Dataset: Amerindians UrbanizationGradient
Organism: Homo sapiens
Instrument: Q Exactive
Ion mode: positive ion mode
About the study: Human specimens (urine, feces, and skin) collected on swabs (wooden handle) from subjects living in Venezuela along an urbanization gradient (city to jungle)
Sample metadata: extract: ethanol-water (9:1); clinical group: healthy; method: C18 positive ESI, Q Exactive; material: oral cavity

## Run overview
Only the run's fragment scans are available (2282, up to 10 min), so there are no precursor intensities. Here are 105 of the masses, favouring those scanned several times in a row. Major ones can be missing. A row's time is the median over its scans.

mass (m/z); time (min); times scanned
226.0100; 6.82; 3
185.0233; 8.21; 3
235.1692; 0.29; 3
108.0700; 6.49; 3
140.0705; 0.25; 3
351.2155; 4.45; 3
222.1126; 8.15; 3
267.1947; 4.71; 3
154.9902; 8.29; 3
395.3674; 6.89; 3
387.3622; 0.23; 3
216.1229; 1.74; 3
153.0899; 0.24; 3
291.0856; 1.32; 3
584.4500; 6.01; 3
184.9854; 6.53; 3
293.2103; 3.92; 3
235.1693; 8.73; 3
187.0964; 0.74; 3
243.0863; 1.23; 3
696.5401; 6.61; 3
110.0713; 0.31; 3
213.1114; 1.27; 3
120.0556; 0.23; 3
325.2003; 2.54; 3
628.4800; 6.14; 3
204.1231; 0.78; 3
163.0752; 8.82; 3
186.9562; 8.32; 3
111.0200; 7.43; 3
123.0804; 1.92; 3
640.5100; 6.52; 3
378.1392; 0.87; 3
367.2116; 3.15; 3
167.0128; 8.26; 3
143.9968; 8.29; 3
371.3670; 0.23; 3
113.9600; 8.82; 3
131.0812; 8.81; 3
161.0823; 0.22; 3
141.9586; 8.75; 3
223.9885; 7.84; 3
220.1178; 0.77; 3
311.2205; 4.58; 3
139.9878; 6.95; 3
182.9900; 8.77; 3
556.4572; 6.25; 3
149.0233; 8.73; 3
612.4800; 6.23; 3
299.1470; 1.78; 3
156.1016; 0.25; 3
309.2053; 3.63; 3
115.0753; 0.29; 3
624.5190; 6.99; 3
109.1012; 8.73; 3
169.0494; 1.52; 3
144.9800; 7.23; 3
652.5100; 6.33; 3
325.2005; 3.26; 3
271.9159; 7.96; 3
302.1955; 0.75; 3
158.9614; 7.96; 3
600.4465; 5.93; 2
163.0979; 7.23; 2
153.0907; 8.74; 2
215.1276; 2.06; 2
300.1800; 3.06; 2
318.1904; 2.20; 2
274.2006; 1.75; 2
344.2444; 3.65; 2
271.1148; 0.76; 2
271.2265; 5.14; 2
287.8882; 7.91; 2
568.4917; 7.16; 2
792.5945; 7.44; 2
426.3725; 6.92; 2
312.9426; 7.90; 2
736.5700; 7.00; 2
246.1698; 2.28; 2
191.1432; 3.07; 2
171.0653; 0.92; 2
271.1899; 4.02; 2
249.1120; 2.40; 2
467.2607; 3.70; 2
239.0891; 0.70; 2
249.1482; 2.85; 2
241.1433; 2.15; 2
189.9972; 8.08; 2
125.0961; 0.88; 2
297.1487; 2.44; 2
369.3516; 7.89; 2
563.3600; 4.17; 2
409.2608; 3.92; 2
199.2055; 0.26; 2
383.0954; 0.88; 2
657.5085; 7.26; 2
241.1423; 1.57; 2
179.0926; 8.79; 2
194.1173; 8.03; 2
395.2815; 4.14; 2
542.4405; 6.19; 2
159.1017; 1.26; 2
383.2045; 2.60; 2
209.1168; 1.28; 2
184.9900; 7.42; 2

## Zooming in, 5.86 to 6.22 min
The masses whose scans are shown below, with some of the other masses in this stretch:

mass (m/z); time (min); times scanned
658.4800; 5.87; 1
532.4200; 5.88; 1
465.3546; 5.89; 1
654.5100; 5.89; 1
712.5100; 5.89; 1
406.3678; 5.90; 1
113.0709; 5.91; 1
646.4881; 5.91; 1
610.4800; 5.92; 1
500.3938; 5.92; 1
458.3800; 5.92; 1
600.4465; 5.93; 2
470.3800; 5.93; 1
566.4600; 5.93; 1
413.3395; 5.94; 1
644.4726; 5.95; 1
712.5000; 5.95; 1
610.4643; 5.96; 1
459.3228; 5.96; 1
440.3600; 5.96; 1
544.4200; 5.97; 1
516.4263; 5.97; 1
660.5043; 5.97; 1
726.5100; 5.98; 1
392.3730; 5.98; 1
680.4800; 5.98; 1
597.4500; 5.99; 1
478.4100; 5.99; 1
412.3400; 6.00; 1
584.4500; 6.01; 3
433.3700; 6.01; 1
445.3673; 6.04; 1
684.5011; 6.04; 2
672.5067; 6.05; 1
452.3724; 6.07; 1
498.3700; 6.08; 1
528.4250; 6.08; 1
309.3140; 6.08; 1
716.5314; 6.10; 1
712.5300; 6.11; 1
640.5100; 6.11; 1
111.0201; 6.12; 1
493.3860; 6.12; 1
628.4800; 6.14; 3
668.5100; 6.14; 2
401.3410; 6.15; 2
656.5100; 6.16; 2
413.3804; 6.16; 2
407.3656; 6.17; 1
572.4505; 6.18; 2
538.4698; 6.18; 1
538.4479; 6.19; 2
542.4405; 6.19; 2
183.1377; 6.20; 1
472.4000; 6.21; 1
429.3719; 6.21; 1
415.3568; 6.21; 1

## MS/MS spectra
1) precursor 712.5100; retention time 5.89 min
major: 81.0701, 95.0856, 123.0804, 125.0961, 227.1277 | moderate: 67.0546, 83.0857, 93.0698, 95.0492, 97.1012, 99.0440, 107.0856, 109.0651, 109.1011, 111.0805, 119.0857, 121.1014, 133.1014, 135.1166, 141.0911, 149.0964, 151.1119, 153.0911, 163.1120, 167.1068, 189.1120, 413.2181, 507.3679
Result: Candidate ion formulas, none certain: C36H75NO10P+ 0.12. Low-mass fragments fit 163.1120 C11H15O+, 135.1166 C10H15+, 119.0857 C9H11+, 109.1011 C8H13+, 109.0651 C7H9O+, 107.0856 C8H11+, 97.1012 C7H13+, 95.0856 C7H11+, 93.0698 C7H9+, 83.0857 C6H11+, 81.0701 C6H9+, 67.0546 C5H7+.

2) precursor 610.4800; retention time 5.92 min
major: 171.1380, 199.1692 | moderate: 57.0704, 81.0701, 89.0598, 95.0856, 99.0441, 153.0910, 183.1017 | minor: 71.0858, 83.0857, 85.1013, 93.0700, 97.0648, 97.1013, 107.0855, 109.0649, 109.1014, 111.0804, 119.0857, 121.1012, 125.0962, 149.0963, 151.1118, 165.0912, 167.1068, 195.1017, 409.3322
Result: Candidate ion formulas, none certain: C39H64NO4+ 0.23. Low-mass fragments fit 119.0857 C9H11+, 109.1014 C8H13+, 107.0855 C8H11+, 97.1013 C7H13+, 95.0856 C7H11+, 93.0700 C7H9+, 89.0598 C4H9O2+, 85.1013 C6H13+, 83.0857 C6H11+, 81.0701 C6H9+, 71.0858 C5H11+, 57.0704 C4H9+.

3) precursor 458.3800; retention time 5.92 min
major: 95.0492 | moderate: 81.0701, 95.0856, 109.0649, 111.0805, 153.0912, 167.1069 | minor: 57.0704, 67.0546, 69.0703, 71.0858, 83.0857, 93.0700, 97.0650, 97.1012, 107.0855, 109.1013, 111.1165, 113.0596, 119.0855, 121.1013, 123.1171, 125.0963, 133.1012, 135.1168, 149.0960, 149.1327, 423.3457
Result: Ion formula probably C24H53NNaO5+. This ion alone may not settle the call. Estimated probability 0.74.
Fragment ions: 57.0704 = C4H9+; 67.0546 = C5H7+; 69.0703 = C5H9+; 71.0858 = C5H11+; 81.0701 = C6H9+; 83.0857 = C6H11+; 93.0700 = C7H9+; 95.0492 = C6H7O+; 95.0856 = C7H11+; 97.0650 = C6H9O+; 97.1012 = C7H13+; 107.0855 = C8H11+; 109.0649 = C7H9O+; 109.1013 = C8H13+; 111.0805 = C7H11O+; 111.1165 = C8H15+; 113.0596 = C6H9O2+; 119.0855 = C9H11+; 123.1171 = C9H15+; 135.1168 = C10H15+; 149.1327 = C11H17+; 153.0912 = C9H13O2+; 167.1069 = C10H15O2+

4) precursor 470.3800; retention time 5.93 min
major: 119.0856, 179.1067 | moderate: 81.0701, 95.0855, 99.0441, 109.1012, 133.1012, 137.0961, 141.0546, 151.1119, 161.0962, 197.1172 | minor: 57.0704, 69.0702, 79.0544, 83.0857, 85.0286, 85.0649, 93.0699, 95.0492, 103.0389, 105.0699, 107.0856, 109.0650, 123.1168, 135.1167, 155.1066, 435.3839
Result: Low-mass fragments fit 135.1167 C10H15+, 123.1168 C9H15+, 119.0856 C9H11+, 109.1012 C8H13+, 109.0650 C7H9O+, 107.0856 C8H11+, 105.0699 C8H9+, 103.0389 C4H7O3+, 95.0855 C7H11+, 93.0699 C7H9+, 85.0649 C5H9O+, 85.0286 C4H5O2+, 83.0857 C6H11+, 81.0701 C6H9+, 79.0544 C6H7+, 69.0702 C5H9+, 57.0704 C4H9+.

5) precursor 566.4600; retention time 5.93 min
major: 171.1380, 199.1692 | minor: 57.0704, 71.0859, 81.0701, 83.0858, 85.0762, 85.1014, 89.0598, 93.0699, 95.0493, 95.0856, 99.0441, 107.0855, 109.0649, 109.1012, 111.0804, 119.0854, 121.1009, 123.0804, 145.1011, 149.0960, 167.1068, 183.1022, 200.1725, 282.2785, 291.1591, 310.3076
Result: C30H64NO8+; most likely C30H60O8 as [M+NH4]+. No structure assigned. Estimated probability 0.80.
Candidates for C30H60O8 [M+NH4]+, with the chance of each: CCCCCCCCCC(=O)OCCOCCOCCOCCOCCOCCOCCCCCCCC, p=23%; CCCCCCCCCCOCCOCCOCCOCCOCCOCCOC(=O)CCCCCCC, p=20%; something else, p=57%
Fragment ions: 57.0704 = C4H9+; 71.0859 = C5H11+; 81.0701 = C6H9+; 85.1014 = C6H13+; 93.0699 = C7H9+; 95.0493 = C6H7O+; 95.0856 = C7H11+; 99.0441 = C5H7O2+; 109.1012 = C8H13+; 171.1380 = C10H19O2+; 199.1692 = C12H23O2+; 282.2785 = C18H36NO+

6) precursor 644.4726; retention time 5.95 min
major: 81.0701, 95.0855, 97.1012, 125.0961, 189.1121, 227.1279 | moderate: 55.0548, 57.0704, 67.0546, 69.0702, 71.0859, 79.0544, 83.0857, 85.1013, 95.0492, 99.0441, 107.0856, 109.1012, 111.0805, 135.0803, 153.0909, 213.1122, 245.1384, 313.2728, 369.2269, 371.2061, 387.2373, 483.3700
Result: C35H66NO9+; most likely C35H62O9 as [M+NH4]+. No structure assigned. A better scan would help confirm this. Estimated probability 0.71.
Fragment ions: 55.0548 = C4H7+; 57.0704 = C4H9+; 67.0546 = C5H7+; 69.0702 = C5H9+; 71.0859 = C5H11+; 79.0544 = C6H7+; 81.0701 = C6H9+; 83.0857 = C6H11+; 85.1013 = C6H13+; 95.0492 = C6H7O+; 95.0855 = C7H11+; 97.1012 = C7H13+; 99.0441 = C5H7O2+; 107.0856 = C8H11+; 109.1012 = C8H13+; 111.0805 = C7H11O+; 153.0909 = C9H13O2+; 189.1121 = C9H17O4+; 213.1122 = C11H17O4+; 227.1279 = C12H19O4+; 245.1384 = C12H21O5+; 313.2728 = C19H37O3+; 369.2269 = C20H33O6+; 371.2061 = C19H31O7+; 387.2373 = C20H35O7+; 483.3700 = C28H51O6+

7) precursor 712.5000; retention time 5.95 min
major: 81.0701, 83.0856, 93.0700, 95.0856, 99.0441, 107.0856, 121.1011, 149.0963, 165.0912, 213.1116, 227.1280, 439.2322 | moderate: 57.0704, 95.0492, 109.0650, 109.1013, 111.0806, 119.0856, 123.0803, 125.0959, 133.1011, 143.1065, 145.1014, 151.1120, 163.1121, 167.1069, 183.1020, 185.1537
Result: C39H70NO10+; most likely C39H66O10 as [M+NH4]+. No structure assigned. Estimated probability 0.78.
Fragment ions: 57.0704 = C4H9+; 81.0701 = C6H9+; 83.0856 = C6H11+; 93.0700 = C7H9+; 95.0492 = C6H7O+; 95.0856 = C7H11+; 99.0441 = C5H7O2+; 107.0856 = C8H11+; 109.0650 = C7H9O+; 109.1013 = C8H13+; 111.0806 = C7H11O+; 119.0856 = C9H11+; 143.1065 = C8H15O2+; 145.1014 = C11H13+; 151.1120 = C10H15O+; 163.1121 = C11H15O+; 165.0912 = C10H13O2+; 167.1069 = C10H15O2+; 183.1020 = C10H15O3+; 185.1537 = C11H21O2+; 213.1116 = C11H17O4+; 227.1280 = C12H19O4+; 439.2322 = C23H35O8+

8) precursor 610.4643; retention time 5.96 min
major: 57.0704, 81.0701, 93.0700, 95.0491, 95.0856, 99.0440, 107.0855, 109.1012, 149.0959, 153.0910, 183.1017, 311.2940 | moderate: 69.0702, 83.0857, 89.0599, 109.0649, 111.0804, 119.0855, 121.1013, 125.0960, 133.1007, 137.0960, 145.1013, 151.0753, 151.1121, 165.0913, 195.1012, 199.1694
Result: C35H64NO7+; most likely C35H60O7 as [M+NH4]+. No structure assigned. Estimated probability 0.73.
Candidates for C35H60O7 [M+NH4]+, with the chance of each: CCCCCCCCCCCCC(O)C1CCC(C(O)CCCCC(=O)CC2CCCC(CC3=CC(C)OC3=O)O2)O1, p=19%; CCCCCCCCCCCCC(O)C1CCC(C(O)CCCCCC(=O)C=CCCC(O)CC2=CC(C)OC2=O)O1, p=3%; something else, p=78%
Fragment ions: 57.0704 = C4H9+; 69.0702 = C5H9+; 81.0701 = C6H9+; 83.0857 = C6H11+; 93.0700 = C7H9+; 95.0491 = C6H7O+; 95.0856 = C7H11+; 99.0440 = C5H7O2+; 107.0855 = C8H11+; 109.0649 = C7H9O+; 109.1012 = C8H13+; 111.0804 = C7H11O+; 119.0855 = C9H11+; 137.0960 = C9H13O+; 145.1013 = C11H13+; 151.0753 = C9H11O2+; 151.1121 = C10H15O+; 153.0910 = C9H13O2+; 165.0913 = C10H13O2+; 183.1017 = C10H15O3+; 195.1012 = C11H15O3+; 199.1694 = C12H23O2+; 311.2940 = C20H39O2+

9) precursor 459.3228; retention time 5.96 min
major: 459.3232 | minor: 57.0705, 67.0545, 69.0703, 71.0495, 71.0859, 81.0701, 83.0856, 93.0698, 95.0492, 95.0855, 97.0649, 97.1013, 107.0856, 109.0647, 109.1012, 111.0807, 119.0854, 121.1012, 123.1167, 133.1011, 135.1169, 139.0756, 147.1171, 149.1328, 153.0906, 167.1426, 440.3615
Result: Ion formula probably C30H44NaO2+. This ion alone may not settle the call. Estimated probability 0.86.
Fragment ions: 57.0705 = C4H9+; 67.0545 = C5H7+; 69.0703 = C5H9+; 71.0495 = C4H7O+; 71.0859 = C5H11+; 81.0701 = C6H9+; 83.0856 = C6H11+; 93.0698 = C7H9+; 95.0492 = C6H7O+; 95.0855 = C7H11+; 97.0649 = C6H9O+; 97.1013 = C7H13+; 107.0856 = C8H11+; 109.0647 = C7H9O+; 109.1012 = C8H13+; 111.0807 = C7H11O+; 119.0854 = C9H11+; 123.1167 = C9H15+; 135.1169 = C10H15+; 139.0756 = C8H11O2+; 147.1171 = C11H15+; 149.1328 = C11H17+; 153.0906 = C9H13O2+; 167.1426 = C11H19O+; 459.3232 = C30H44NaO2+ (precursor)

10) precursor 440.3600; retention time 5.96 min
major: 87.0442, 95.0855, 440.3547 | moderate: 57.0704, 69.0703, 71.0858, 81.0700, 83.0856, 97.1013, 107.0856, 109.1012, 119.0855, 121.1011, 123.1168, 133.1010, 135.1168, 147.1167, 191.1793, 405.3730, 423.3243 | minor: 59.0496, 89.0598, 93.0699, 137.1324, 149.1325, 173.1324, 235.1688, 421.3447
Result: Low-mass fragments fit 173.1324 C13H17+, 149.1325 C11H17+, 147.1167 C11H15+, 137.1324 C10H17+, 135.1168 C10H15+, 123.1168 C9H15+, 119.0855 C9H11+, 109.1012 C8H13+, 107.0856 C8H11+, 97.1013 C7H13+, 95.0855 C7H11+, 93.0699 C7H9+, 89.0598 C4H9O2+, 87.0442 C4H7O2+, 83.0856 C6H11+, 81.0700 C6H9+, 71.0858 C5H11+, 69.0703 C5H9+, 59.0496 C3H7O+, 57.0704 C4H9+.

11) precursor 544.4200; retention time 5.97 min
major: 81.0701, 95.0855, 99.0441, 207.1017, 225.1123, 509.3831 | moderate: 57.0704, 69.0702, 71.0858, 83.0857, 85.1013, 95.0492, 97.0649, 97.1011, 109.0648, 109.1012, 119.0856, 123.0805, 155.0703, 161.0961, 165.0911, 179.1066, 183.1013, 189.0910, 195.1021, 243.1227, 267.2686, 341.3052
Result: C30H58NO7+; most likely C30H54O7 as [M+NH4]+. No structure assigned. Estimated probability 0.83.
Fragment ions: 57.0704 = C4H9+; 69.0702 = C5H9+; 71.0858 = C5H11+; 81.0701 = C6H9+; 83.0857 = C6H11+; 85.1013 = C6H13+; 95.0492 = C6H7O+; 95.0855 = C7H11+; 97.0649 = C6H9O+; 97.1011 = C7H13+; 99.0441 = C5H7O2+; 109.0648 = C7H9O+; 109.1012 = C8H13+; 119.0856 = C9H11+; 155.0703 = C8H11O3+; 161.0961 = C11H13O+; 165.0911 = C10H13O2+; 179.1066 = C11H15O2+; 183.1013 = C10H15O3+; 189.0910 = C12H13O2+; 195.1021 = C11H15O3+; 207.1017 = C12H15O3+; 225.1123 = C12H17O4+; 243.1227 = C12H19O5+; 267.2686 = C18H35O+; 341.3052 = C21H41O3+; 509.3831 = C30H53O6+ loss of H2O + NH3

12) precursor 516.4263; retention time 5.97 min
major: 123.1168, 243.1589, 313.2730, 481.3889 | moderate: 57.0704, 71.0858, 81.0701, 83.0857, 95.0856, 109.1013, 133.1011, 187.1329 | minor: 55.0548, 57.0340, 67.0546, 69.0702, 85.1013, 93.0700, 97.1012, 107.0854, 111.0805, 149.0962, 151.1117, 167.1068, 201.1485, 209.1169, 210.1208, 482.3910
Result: Ion formula probably C29H58NO6+.
Fragment ions: 55.0548 = C4H7+; 57.0340 = C3H5O+; 57.0704 = C4H9+; 67.0546 = C5H7+; 69.0702 = C5H9+; 71.0858 = C5H11+; 81.0701 = C6H9+; 83.0857 = C6H11+; 85.1013 = C6H13+; 93.0700 = C7H9+; 95.0856 = C7H11+; 97.1012 = C7H13+; 107.0854 = C8H11+; 109.1013 = C8H13+; 111.0805 = C7H11O+; 123.1168 = C9H15+; 151.1117 = C10H15O+; 167.1068 = C10H15O2+; 187.1329 = C10H19O3+; 201.1485 = C11H21O3+; 209.1169 = C12H17O3+; 243.1589 = C13H23O4+; 313.2730 = C19H37O3+; 481.3889 = C29H53O5+ loss of H2O + NH3

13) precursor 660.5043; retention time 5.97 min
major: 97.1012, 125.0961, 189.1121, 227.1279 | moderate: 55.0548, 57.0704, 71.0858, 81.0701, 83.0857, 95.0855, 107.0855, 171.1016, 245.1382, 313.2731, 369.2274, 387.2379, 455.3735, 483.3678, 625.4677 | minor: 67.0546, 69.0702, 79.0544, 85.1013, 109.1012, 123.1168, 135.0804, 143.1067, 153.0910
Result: Ion formula probably C36H70NO9+.
Fragment ions: 55.0548 = C4H7+; 57.0704 = C4H9+; 67.0546 = C5H7+; 69.0702 = C5H9+; 71.0858 = C5H11+; 79.0544 = C6H7+; 81.0701 = C6H9+; 83.0857 = C6H11+; 85.1013 = C6H13+; 95.0855 = C7H11+; 97.1012 = C7H13+; 107.0855 = C8H11+; 109.1012 = C8H13+; 123.1168 = C9H15+; 143.1067 = C8H15O2+; 153.0910 = C9H13O2+; 171.1016 = C9H15O3+; 189.1121 = C9H17O4+; 227.1279 = C12H19O4+; 245.1382 = C12H21O5+; 313.2731 = C19H37O3+; 387.2379 = C20H35O7+; 455.3735 = C27H51O5+; 483.3678 = C28H51O6+; 625.4677 = C36H65O8+ loss of H2O + NH3

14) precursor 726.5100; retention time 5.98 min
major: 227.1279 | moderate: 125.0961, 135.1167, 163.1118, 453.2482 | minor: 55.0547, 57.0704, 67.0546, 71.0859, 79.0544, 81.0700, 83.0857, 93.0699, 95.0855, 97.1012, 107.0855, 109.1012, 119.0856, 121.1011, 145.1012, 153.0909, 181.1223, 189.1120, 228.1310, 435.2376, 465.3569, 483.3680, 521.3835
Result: C40H72NO10+; most likely C40H68O10 as [M+NH4]+. No structure assigned. Estimated probability 0.81.
Fragment ions: 55.0547 = C4H7+; 57.0704 = C4H9+; 67.0546 = C5H7+; 71.0859 = C5H11+; 81.0700 = C6H9+; 83.0857 = C6H11+; 93.0699 = C7H9+; 95.0855 = C7H11+; 97.1012 = C7H13+; 107.0855 = C8H11+; 109.1012 = C8H13+; 119.0856 = C9H11+; 135.1167 = C10H15+; 145.1012 = C11H13+; 163.1118 = C11H15O+; 181.1223 = C11H17O2+; 189.1120 = C9H17O4+; 227.1279 = C12H19O4+; 453.2482 = C24H37O8+; 483.3680 = C28H51O6+; 521.3835 = C31H53O6+

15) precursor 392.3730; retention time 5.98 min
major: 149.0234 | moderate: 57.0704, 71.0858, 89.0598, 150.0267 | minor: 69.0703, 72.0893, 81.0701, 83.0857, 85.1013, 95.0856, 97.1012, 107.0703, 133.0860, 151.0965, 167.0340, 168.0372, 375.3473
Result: Composition C22H50NO4+; not identified further.

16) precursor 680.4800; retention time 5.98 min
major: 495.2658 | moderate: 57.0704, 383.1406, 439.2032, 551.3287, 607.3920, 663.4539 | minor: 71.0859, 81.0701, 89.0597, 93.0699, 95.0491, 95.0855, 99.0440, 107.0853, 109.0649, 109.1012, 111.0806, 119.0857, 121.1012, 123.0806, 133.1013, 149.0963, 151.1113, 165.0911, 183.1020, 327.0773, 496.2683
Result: [M+NH4]+ of C42H63O4P; a weak lead is Tris(2,4-di-tert-butylphenyl)phosphate, CC(C)(C)c1ccc(OP(=O)(Oc2ccc(C(C)(C)C)cc2C(C)(C)C)Oc2ccc(C(C)(C)C)cc2C(C)(C)C)c(C(C)(C)C)c1 or something close to it. Estimated probability 0.58.
Candidates for C42H63O4P [M+NH4]+, with the chance of each: Tris(2,4-di-tert-butylphenyl)phosphate, CC(C)(C)c1ccc(OP(=O)(Oc2ccc(C(C)(C)C)cc2C(C)(C)C)Oc2ccc(C(C)(C)C)cc2C(C)(C)C)c(C(C)(C)C)c1, p=43%; something else, p=57%
Fragment ions: 57.0704 = C4H9+; 71.0859 = C5H11+; 81.0701 = C6H9+; 93.0699 = C7H9+; 95.0491 = C6H7O+; 95.0855 = C7H11+; 107.0853 = C8H11+; 109.0649 = C7H9O+; 109.1012 = C8H13+; 111.0806 = C7H11O+; 119.0857 = C9H11+; 151.1113 = C10H15O+; 327.0773 = C18H16O4P+; 383.1406 = C22H24O4P+; 439.2032 = C26H32O4P+; 495.2658 = C30H40O4P+; 551.3287 = C34H48O4P+; 607.3920 = C38H56O4P+ loss of C4H11N; 663.4539 = C42H64O4P+ loss of NH3

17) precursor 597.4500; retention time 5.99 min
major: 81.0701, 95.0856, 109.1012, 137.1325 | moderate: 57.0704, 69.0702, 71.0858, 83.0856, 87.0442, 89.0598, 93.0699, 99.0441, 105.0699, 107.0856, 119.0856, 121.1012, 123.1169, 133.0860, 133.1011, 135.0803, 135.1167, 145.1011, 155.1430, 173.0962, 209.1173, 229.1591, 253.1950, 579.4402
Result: Ion formula probably C38H61O5+. This ion alone may not settle the call. Estimated probability 0.89.
Fragment ions: 57.0704 = C4H9+; 69.0702 = C5H9+; 71.0858 = C5H11+; 81.0701 = C6H9+; 83.0856 = C6H11+; 87.0442 = C4H7O2+; 93.0699 = C7H9+; 95.0856 = C7H11+; 99.0441 = C5H7O2+; 105.0699 = C8H9+; 107.0856 = C8H11+; 109.1012 = C8H13+; 119.0856 = C9H11+; 123.1169 = C9H15+; 135.1167 = C10H15+; 137.1325 = C10H17+; 145.1011 = C11H13+; 155.1430 = C10H19O+; 173.0962 = C12H13O+; 209.1173 = C12H17O3+; 229.1591 = C16H21O+; 253.1950 = C19H25+; 579.4402 = C38H59O4+ loss of H2O

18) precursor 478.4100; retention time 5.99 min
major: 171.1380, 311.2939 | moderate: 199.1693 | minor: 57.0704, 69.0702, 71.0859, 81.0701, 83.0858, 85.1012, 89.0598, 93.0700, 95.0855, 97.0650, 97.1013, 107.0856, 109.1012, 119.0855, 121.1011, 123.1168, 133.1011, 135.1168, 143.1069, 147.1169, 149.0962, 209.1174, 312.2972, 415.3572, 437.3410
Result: C26H56NO6+; most likely C26H52O6 as [M+NH4]+. No structure assigned. Estimated probability 0.96.
Candidates for C26H52O6 [M+NH4]+, with the chance of each: 2-[2-[2-(2-octoxyethoxy)ethoxy]ethoxy]ethyl decanoate, CCCCCCCCCC(=O)OCCOCCOCCOCCOCCCCCCCC, p=8%; 2-[2-[2-(2-hydroxyethoxy)ethoxy]ethoxy]ethyl octadecanoate, CCCCCCCCCCCCCCCCCC(=O)OCCOCCOCCOCCO, p=6%; 2-[2-[2-(2-decoxyethoxy)ethoxy]ethoxy]ethyl octanoate, CCCCCCCCCCOCCOCCOCCOCCOC(=O)CCCCCCC, p=4%; something else, p=82%
Fragment ions: 57.0704 = C4H9+; 69.0702 = C5H9+; 71.0859 = C5H11+; 81.0701 = C6H9+; 83.0858 = C6H11+; 85.1012 = C6H13+; 93.0700 = C7H9+; 95.0855 = C7H11+; 107.0856 = C8H11+; 109.1012 = C8H13+; 135.1168 = C10H15+; 143.1069 = C8H15O2+; 171.1380 = C10H19O2+; 199.1693 = C12H23O2+; 209.1174 = C12H17O3+

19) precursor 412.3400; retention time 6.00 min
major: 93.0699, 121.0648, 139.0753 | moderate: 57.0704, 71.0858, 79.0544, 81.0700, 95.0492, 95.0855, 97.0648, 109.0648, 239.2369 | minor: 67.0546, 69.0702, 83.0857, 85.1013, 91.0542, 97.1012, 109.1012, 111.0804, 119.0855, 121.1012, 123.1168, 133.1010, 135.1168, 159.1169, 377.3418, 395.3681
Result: Candidate ion formulas, none certain: C24H46NO4+ 0.45. Low-mass fragments fit 123.1168 C9H15+, 119.0855 C9H11+, 109.1012 C8H13+, 97.1012 C7H13+, 95.0855 C7H11+, 93.0699 C7H9+, 85.1013 C6H13+, 83.0857 C6H11+, 81.0700 C6H9+, 79.0544 C6H7+, 71.0858 C5H11+, 69.0702 C5H9+, 67.0546 C5H7+, 57.0704 C4H9+.

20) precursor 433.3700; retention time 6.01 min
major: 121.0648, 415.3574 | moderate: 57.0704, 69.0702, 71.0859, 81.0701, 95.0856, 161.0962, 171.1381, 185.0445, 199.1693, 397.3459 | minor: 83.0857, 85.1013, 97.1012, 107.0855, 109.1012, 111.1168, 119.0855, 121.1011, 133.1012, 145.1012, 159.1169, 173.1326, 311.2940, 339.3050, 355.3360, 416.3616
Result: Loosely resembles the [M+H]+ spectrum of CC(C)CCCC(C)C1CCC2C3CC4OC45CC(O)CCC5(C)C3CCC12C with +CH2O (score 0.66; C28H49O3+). Candidate ion formulas, none certain: C28H49O3+ 0.84. Under C28H49O3+: assigned product ions: 415.3574 C28H47O2+, 397.3459 C28H45O+, 355.3360 C26H43+, 339.3050 C25H39+, 311.2940 C20H39O2+, 199.1693 C12H23O2+, 173.1326 C13H17+, 171.1381 C10H19O2+, 161.0962 C11H13O+, 159.1169 C12H15+, 145.1012 C11H13+, 121.0648 C8H9O+, 119.0855 C9H11+, 111.1168 C8H15+, 109.1012 C8H13+, 107.0855 C8H11+, 97.1012 C7H13+, 95.0856 C7H11+, 85.1013 C6H13+, 83.0857 C6H11+, 81.0701 C6H9+, 71.0859 C5H11+, 69.0702 C5H9+, 57.0704 C4H9+.

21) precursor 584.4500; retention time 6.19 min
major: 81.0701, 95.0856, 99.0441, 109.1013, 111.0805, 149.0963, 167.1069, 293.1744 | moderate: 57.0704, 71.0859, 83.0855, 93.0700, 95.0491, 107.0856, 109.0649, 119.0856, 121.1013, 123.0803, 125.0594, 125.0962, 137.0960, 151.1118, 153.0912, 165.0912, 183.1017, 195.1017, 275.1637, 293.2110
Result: Ion formula probably C33H62NO7+. Estimated probability 0.56.
Fragment ions: 57.0704 = C4H9+; 71.0859 = C5H11+; 81.0701 = C6H9+; 83.0855 = C6H11+; 93.0700 = C7H9+; 95.0491 = C6H7O+; 95.0856 = C7H11+; 99.0441 = C5H7O2+; 107.0856 = C8H11+; 109.0649 = C7H9O+; 109.1013 = C8H13+; 111.0805 = C7H11O+; 119.0856 = C9H11+; 125.0594 = C7H9O2+; 137.0960 = C9H13O+; 151.1118 = C10H15O+; 153.0912 = C9H13O2+; 165.0912 = C10H13O2+; 167.1069 = C10H15O2+; 183.1017 = C10H15O3+; 195.1017 = C11H15O3+; 275.1637 = C17H23O3+; 293.1744 = C17H25O4+; 293.2110 = C18H29O3+

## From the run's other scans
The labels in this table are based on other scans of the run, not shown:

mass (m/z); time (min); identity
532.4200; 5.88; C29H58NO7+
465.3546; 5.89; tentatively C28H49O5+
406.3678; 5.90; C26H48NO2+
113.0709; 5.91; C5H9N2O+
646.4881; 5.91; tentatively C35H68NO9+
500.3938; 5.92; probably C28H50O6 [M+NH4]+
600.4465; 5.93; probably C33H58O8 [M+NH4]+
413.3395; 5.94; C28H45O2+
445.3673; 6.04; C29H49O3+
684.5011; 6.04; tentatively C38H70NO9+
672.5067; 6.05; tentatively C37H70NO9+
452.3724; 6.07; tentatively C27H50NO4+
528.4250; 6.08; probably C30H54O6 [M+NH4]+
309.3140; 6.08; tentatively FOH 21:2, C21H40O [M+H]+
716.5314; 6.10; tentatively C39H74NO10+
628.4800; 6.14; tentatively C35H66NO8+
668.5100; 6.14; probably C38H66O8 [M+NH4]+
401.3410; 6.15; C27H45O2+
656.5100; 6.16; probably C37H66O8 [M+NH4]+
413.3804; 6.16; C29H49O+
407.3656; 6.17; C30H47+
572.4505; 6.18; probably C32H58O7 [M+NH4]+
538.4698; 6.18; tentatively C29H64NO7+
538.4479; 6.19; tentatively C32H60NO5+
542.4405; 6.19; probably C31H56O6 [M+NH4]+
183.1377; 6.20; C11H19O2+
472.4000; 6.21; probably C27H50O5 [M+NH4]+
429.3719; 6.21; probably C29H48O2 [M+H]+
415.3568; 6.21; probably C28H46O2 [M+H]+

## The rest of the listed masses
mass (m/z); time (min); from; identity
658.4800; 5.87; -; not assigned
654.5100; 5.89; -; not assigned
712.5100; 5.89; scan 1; not assigned
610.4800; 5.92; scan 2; not assigned
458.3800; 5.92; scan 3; tentatively C24H53NNaO5+
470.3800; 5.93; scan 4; not assigned
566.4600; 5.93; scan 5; probably C30H60O8 [M+NH4]+
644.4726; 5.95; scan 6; probably C35H62O9 [M+NH4]+
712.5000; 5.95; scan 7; probably C39H66O10 [M+NH4]+
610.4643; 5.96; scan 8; probably C35H60O7 [M+NH4]+
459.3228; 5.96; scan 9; tentatively C30H44NaO2+
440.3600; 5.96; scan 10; not assigned
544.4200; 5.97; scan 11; probably C30H54O7 [M+NH4]+
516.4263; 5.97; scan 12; tentatively C29H58NO6+
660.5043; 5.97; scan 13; tentatively C36H70NO9+
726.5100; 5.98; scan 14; probably C40H68O10 [M+NH4]+
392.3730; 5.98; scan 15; probably C22H50NO4+
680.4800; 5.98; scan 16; tentatively Tris(2,4-di-tert-butylphenyl)phosphate or an isomer, C42H63O4P [M+NH4]+, usually a lab contaminant
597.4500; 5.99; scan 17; tentatively C38H61O5+
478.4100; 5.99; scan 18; probably C26H52O6 [M+NH4]+
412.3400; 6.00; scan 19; not assigned
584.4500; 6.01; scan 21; tentatively C33H62NO7+
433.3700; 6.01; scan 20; not assigned
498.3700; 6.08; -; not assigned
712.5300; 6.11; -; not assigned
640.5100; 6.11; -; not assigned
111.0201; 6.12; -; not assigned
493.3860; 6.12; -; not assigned